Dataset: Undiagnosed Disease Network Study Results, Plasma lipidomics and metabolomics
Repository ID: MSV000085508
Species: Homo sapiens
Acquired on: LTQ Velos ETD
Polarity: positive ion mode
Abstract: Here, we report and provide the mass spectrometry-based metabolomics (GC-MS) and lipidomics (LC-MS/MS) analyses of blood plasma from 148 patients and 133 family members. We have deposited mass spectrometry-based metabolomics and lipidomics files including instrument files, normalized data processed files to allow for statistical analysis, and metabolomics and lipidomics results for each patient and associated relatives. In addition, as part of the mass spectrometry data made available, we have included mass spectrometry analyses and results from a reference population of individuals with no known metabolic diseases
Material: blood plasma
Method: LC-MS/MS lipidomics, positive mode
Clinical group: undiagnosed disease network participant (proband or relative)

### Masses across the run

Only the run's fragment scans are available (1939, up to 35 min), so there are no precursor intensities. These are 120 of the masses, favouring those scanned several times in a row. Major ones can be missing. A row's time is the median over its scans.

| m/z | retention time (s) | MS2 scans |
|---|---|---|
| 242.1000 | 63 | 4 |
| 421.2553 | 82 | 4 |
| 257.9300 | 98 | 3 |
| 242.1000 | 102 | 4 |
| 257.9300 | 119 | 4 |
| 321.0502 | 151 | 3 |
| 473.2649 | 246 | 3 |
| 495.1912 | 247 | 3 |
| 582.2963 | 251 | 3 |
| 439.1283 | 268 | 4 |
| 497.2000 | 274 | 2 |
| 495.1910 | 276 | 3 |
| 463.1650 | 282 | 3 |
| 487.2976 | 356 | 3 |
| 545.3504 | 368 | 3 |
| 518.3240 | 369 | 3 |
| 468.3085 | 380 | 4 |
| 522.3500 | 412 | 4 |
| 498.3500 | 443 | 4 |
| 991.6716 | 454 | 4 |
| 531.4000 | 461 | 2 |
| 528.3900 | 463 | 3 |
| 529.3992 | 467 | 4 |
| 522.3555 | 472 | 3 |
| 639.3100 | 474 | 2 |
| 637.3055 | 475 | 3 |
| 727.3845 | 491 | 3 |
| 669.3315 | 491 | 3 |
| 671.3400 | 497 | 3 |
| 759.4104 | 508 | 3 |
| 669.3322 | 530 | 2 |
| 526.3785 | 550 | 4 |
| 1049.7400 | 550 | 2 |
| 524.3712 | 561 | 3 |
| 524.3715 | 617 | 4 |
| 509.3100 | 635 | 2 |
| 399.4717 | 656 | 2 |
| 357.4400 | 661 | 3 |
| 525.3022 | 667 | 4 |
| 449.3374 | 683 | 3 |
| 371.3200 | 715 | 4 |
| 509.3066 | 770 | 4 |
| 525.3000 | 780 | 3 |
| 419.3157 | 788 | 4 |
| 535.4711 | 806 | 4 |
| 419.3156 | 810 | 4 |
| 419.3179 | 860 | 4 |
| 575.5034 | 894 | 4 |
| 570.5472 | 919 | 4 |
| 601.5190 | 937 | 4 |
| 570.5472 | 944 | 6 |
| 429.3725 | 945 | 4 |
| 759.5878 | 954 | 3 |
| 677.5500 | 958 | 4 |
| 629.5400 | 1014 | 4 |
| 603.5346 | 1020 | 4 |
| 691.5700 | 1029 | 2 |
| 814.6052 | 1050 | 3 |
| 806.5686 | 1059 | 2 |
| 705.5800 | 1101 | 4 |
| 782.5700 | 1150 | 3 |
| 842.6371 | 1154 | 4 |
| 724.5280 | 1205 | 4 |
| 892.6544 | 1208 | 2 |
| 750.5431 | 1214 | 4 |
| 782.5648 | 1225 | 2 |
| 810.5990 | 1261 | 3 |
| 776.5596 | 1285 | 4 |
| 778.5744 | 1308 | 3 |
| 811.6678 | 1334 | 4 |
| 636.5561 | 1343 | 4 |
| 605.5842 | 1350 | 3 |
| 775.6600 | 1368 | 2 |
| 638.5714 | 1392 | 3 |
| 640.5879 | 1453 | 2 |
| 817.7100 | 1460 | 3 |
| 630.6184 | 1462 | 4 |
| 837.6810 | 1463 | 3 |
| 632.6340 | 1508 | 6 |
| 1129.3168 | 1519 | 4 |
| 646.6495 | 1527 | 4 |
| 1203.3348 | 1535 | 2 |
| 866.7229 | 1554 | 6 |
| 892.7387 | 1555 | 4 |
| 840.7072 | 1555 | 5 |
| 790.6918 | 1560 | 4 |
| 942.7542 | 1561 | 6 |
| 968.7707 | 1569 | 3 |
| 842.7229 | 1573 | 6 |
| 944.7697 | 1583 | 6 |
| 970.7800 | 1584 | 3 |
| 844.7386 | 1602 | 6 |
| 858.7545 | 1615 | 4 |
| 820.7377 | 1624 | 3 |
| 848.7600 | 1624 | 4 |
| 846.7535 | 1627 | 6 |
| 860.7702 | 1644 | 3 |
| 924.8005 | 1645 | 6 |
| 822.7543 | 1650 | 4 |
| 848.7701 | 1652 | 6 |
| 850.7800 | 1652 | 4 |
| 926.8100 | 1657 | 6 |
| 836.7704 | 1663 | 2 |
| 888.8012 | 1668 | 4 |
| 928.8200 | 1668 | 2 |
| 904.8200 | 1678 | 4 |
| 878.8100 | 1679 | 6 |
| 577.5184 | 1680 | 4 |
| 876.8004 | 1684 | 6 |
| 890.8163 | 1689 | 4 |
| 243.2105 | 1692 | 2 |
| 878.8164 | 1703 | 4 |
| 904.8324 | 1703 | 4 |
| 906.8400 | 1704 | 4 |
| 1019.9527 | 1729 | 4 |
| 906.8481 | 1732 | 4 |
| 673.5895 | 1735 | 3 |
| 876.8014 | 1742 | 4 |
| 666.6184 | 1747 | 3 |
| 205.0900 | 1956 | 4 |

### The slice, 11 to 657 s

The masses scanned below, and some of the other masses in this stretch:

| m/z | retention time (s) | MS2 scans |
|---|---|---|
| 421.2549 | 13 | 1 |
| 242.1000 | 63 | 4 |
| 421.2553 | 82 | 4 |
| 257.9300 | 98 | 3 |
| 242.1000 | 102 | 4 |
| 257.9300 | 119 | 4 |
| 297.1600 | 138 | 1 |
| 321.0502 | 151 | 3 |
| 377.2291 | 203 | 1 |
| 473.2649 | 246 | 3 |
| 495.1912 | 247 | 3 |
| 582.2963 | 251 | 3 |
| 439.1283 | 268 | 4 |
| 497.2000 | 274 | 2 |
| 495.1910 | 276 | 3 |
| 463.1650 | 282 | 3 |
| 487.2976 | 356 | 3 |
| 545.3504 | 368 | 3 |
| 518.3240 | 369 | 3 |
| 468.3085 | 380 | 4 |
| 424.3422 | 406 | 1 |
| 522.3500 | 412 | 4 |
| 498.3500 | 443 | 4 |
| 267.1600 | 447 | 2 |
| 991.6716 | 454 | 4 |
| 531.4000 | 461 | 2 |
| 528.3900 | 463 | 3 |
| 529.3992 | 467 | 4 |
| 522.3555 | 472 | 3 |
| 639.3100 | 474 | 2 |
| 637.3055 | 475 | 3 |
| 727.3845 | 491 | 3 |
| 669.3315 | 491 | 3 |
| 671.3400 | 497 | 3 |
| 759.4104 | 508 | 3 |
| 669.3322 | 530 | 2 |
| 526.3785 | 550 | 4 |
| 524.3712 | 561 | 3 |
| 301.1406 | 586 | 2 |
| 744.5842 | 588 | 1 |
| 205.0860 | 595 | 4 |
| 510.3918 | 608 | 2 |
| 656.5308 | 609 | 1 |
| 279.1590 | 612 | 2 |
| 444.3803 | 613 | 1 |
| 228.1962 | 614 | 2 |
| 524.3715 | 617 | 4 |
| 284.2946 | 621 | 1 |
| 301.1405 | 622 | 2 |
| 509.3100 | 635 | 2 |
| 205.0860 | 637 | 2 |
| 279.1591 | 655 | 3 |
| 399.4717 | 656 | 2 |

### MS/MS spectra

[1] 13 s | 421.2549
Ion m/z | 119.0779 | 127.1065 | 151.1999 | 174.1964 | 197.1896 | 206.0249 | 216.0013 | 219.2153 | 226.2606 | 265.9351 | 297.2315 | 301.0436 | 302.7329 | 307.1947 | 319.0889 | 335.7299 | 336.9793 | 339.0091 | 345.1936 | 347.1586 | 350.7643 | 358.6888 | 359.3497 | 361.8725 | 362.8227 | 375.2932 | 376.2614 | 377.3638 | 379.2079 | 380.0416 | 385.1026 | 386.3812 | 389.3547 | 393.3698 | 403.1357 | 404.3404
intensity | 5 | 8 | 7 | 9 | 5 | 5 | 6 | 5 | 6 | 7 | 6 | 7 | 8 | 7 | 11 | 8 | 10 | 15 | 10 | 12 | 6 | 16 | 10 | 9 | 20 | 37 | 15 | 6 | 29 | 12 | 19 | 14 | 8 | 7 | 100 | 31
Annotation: Precursor loses C3H6 to 379.2079. Low-mass fragments fit 174.1964 C9H24N3+.

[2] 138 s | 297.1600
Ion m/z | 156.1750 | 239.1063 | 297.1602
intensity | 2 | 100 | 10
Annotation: Ion formula probably C18H21N2O2+. Estimated probability 0.80.
Peak assignments:
  m/z 239.1063 C16H15O2+ loss of C2H6N2
  m/z 297.1602 C18H21N2O2+ (precursor)

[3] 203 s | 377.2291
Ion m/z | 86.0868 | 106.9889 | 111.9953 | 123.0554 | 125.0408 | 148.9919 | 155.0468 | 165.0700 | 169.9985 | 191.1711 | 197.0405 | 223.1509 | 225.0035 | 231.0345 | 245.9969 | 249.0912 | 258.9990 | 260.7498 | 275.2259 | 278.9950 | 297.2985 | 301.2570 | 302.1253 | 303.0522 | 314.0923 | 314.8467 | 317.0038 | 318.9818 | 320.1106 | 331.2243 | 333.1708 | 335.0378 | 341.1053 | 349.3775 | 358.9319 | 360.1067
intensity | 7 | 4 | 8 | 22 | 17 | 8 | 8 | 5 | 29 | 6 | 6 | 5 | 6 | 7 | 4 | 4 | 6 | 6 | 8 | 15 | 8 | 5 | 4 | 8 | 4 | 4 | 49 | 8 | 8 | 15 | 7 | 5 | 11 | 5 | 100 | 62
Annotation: Precursor loses CH2O2 to 331.2243. Low-mass fragments fit 123.0554 C6H7N2O+.

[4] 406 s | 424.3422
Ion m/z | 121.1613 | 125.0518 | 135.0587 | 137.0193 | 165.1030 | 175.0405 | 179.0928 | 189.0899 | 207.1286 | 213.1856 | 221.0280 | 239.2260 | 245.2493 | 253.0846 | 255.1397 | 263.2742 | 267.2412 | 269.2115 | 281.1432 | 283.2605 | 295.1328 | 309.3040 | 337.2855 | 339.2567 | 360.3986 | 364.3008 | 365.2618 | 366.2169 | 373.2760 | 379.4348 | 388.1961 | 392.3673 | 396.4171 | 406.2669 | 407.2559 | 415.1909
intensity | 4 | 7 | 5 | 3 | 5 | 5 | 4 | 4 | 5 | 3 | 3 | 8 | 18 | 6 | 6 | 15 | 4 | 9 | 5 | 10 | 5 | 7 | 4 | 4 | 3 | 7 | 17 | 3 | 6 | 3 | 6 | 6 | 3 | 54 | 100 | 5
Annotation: Ion formula probably C25H46NO4+. Some main peaks are unassigned, so the spectrum may be mixed.

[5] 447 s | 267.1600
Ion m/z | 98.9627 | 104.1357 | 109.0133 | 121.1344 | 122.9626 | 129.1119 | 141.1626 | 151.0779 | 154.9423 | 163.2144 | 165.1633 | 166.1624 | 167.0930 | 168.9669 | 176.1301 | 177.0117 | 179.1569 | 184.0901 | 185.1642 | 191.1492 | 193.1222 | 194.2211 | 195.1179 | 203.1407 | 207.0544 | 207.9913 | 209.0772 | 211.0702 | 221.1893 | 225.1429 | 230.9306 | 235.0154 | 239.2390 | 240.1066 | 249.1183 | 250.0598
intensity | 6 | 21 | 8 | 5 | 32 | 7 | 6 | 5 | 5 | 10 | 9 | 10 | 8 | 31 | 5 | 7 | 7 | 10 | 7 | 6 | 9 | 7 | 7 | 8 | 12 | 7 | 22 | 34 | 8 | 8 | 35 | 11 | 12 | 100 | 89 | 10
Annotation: Low-mass fragments fit 165.1633 C12H21+.

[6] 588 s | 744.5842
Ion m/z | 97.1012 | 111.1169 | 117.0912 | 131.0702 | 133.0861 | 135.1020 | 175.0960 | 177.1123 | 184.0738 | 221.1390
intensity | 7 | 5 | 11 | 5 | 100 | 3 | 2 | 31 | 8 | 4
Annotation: [M+NH4]+ of C38H78O12; a weak lead is CCCCCCCCCCCCCCCCOCCOCCOCCOCCOCCOCCOCCOCCOCCOCCOCCO or something close to it. Estimated probability 0.62.
Peak assignments:
  m/z 97.1012 C7H13+
  m/z 111.1169 C8H15+
  m/z 117.0912 C6H13O2+
  m/z 131.0702 C6H11O3+
  m/z 133.0861 C6H13O3+
  m/z 177.1123 C8H17O4+
  m/z 221.1390 C10H21O5+

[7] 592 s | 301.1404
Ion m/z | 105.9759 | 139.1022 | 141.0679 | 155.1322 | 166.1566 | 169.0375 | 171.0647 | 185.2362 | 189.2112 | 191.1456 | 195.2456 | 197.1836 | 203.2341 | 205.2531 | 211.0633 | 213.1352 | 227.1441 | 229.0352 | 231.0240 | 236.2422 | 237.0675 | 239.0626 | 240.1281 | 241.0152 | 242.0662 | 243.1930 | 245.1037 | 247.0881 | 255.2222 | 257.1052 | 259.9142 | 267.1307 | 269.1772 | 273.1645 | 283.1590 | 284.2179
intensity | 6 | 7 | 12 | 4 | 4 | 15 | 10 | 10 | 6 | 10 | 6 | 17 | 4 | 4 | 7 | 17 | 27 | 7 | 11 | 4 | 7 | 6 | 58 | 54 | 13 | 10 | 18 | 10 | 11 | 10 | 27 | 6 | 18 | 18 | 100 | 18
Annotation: Ion formula probably C16H22NaO4+. This scan alone may not settle the call. Some main peaks are unassigned, so the spectrum may be mixed.

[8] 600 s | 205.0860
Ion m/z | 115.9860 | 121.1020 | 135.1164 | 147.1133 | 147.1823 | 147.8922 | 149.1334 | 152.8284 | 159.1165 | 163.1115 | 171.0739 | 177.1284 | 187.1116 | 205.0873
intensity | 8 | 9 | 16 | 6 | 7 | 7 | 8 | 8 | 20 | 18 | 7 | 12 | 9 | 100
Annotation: Ion formula probably C12H13O3+. This scan alone may not settle the call.

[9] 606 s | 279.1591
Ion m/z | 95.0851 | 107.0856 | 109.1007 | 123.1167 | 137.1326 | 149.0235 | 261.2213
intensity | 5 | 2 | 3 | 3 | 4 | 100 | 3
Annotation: [M+H]+ of C16H22O4; a weak lead is Dibutyl phthalate, CCCCOC(=O)c1ccccc1C(=O)OCCCC or something close to it. Estimated probability 0.51. Class: Benzene and substituted derivatives.
Peak assignments:
  m/z 95.0851 C7H11+
  m/z 149.0235 C8H5O3+

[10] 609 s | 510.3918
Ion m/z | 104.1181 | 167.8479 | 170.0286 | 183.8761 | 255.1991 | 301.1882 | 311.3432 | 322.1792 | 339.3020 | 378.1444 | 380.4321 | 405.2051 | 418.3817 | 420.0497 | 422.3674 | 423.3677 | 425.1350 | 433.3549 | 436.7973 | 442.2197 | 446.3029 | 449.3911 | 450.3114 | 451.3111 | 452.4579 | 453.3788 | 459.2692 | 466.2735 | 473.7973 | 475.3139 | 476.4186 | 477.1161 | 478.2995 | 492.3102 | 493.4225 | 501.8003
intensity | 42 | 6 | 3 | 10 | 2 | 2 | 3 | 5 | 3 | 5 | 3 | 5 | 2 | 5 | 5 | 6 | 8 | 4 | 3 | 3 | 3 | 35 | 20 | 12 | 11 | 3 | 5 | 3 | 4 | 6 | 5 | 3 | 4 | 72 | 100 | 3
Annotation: Ion formula probably C26H57NO6P+. This scan alone may not settle the call. Some main peaks are unassigned, so the spectrum may be mixed.

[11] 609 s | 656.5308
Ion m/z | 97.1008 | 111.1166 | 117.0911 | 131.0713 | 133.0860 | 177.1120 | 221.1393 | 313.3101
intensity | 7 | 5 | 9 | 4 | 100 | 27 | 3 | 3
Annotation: [M+NH4]+ of C34H70O10; a weak lead is CCCCCCCCCCCCCCCCOCCOCCOCCOCCOCCOCCOCCOCCOCCO or something close to it. Estimated probability 0.63. Class: Organooxygen compounds.
Peak assignments:
  m/z 97.1008 C7H13+
  m/z 111.1166 C8H15+
  m/z 117.0911 C6H13O2+

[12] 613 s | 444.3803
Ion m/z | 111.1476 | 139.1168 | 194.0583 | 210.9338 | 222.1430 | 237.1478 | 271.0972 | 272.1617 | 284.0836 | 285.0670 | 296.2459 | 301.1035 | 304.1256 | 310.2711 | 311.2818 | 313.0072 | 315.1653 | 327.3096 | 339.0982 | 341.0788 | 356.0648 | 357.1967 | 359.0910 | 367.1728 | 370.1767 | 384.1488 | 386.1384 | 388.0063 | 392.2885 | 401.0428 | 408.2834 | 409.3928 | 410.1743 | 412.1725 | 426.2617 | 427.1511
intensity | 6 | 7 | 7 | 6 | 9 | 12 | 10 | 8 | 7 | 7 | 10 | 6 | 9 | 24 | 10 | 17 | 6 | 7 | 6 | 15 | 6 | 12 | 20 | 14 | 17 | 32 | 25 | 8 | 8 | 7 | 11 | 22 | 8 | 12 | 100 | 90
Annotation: Reads as siloxane background ion. This scan alone may not settle the call. Estimated probability 0.93.

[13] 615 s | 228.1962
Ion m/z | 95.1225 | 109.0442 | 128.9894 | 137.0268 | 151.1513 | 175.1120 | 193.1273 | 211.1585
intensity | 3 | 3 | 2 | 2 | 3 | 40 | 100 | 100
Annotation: Ion formula probably C13H26NO2+. This scan alone may not settle the call. Some main peaks are unassigned, so the spectrum may be mixed.

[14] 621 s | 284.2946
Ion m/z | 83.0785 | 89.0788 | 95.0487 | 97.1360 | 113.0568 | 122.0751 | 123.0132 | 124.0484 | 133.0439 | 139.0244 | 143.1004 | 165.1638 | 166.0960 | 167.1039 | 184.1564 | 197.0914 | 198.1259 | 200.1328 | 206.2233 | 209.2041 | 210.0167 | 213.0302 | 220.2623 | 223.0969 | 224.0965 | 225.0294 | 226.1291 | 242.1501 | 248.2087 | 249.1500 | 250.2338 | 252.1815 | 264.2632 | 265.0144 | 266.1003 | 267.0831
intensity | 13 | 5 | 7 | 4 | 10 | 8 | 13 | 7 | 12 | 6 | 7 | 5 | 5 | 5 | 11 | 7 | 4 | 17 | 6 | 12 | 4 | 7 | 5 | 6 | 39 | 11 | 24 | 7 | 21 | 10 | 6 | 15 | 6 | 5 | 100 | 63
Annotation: Ion formula probably C18H38NO+. Some main peaks are unassigned, so the spectrum may be mixed.

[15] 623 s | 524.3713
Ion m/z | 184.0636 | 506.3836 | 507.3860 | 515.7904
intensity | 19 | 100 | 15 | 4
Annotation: Composition C26H55NO7P+; not identified further. This scan alone may not settle the call. Some main peaks are unassigned, so the spectrum may be mixed.

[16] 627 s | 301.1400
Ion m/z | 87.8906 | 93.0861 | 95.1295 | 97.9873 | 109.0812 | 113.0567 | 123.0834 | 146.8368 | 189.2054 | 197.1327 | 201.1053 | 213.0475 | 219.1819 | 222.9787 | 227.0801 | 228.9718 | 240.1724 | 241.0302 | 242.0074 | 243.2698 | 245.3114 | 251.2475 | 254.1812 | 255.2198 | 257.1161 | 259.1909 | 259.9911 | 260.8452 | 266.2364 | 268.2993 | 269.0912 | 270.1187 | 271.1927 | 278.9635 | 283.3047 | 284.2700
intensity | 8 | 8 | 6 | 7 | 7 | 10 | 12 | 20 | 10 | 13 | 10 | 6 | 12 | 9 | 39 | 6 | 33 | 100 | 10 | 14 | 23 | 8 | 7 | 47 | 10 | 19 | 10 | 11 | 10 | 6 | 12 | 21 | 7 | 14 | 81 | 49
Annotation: Ion formula probably C16H22NaO4+. Another ion of the same compound would help confirm this. Some main peaks are unassigned, so the spectrum may be mixed.

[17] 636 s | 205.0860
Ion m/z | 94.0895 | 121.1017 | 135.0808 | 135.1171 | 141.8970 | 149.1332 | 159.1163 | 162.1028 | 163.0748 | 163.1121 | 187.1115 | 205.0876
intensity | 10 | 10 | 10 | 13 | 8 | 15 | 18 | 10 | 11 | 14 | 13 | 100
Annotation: Ion formula probably C12H13O3+. This scan alone may not settle the call.

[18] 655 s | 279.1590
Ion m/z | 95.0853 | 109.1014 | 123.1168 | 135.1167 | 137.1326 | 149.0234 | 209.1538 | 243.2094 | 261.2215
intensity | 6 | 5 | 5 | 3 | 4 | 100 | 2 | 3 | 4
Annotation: [M+H]+ of C16H22O4; a weak lead is Dibutyl phthalate, CCCCOC(=O)c1ccccc1C(=O)OCCCC or something close to it. Estimated probability 0.51. Class: Benzene and substituted derivatives.
Peak assignments:
  m/z 95.0853 C7H11+
  m/z 109.1014 C8H13+
  m/z 123.1168 C9H15+
  m/z 137.1326 C10H17+
  m/z 149.0234 C8H5O3+

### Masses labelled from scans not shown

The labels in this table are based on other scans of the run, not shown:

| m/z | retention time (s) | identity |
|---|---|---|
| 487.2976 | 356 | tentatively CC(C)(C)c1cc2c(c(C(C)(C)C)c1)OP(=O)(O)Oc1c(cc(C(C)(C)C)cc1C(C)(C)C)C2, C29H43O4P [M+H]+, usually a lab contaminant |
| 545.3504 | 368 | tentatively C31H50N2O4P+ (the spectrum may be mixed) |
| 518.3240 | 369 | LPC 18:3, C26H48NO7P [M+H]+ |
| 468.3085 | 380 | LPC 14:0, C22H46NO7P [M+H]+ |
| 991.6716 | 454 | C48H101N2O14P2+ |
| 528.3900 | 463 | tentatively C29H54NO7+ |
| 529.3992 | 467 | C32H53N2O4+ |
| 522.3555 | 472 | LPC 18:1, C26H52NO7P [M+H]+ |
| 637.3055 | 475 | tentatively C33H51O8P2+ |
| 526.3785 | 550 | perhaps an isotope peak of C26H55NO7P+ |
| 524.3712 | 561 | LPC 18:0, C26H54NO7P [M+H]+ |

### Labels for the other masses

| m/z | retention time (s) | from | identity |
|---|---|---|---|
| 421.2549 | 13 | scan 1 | unassigned |
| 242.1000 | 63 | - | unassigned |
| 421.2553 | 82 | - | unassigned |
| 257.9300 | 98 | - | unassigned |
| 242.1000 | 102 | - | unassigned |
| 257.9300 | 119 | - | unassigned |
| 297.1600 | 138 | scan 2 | tentatively C18H21N2O2+ |
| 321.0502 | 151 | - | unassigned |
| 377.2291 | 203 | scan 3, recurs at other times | unassigned (perhaps background, or a peak's tail) |
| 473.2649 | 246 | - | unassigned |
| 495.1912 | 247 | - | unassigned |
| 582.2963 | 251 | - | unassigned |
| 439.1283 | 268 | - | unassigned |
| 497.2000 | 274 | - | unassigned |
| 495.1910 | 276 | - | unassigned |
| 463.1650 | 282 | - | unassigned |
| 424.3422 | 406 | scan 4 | tentatively C25H46NO4+ (the spectrum may be mixed) |
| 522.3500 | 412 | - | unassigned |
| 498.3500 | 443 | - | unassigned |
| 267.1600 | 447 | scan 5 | unassigned |
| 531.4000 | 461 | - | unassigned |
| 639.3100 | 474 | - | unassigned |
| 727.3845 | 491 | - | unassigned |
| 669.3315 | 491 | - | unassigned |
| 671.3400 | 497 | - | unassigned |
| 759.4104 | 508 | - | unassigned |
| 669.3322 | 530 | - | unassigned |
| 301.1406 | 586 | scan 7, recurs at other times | tentatively C16H22NaO4+ (the spectrum may be mixed) (perhaps background, or a peak's tail) |
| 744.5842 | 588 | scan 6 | tentatively CCCCCCCCCCCCCCCCOCCOCCOCCOCCOCCOCCOCCOCCOCCOCCOCCO or an isomer, C38H78O12 [M+NH4]+, usually a lab contaminant |
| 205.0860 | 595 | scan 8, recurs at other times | tentatively C12H13O3+ (perhaps background, or a peak's tail) |
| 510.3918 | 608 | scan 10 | tentatively C26H57NO6P+ (the spectrum may be mixed) |
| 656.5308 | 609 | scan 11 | tentatively CCCCCCCCCCCCCCCCOCCOCCOCCOCCOCCOCCOCCOCCOCCO or an isomer, C34H70O10 [M+NH4]+, usually a lab contaminant |
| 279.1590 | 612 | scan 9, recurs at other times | tentatively Dibutyl phthalate or an isomer, C16H22O4 [M+H]+, usually a lab contaminant (perhaps background, or a peak's tail) |
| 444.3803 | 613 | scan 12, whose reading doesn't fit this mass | unassigned |
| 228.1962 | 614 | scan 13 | tentatively C13H26NO2+ (the spectrum may be mixed) |
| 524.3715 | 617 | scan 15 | probably C26H55NO7P+ (the spectrum may be mixed) |
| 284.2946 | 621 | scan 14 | tentatively C18H38NO+ (the spectrum may be mixed) |
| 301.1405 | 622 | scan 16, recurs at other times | tentatively C16H22NaO4+ (the spectrum may be mixed) (perhaps background, or a peak's tail) |
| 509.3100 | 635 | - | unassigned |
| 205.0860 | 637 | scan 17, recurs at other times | tentatively C12H13O3+ (perhaps background, or a peak's tail) |
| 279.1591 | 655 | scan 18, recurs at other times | tentatively Dibutyl phthalate or an isomer, C16H22O4 [M+H]+, usually a lab contaminant (perhaps background, or a peak's tail) |
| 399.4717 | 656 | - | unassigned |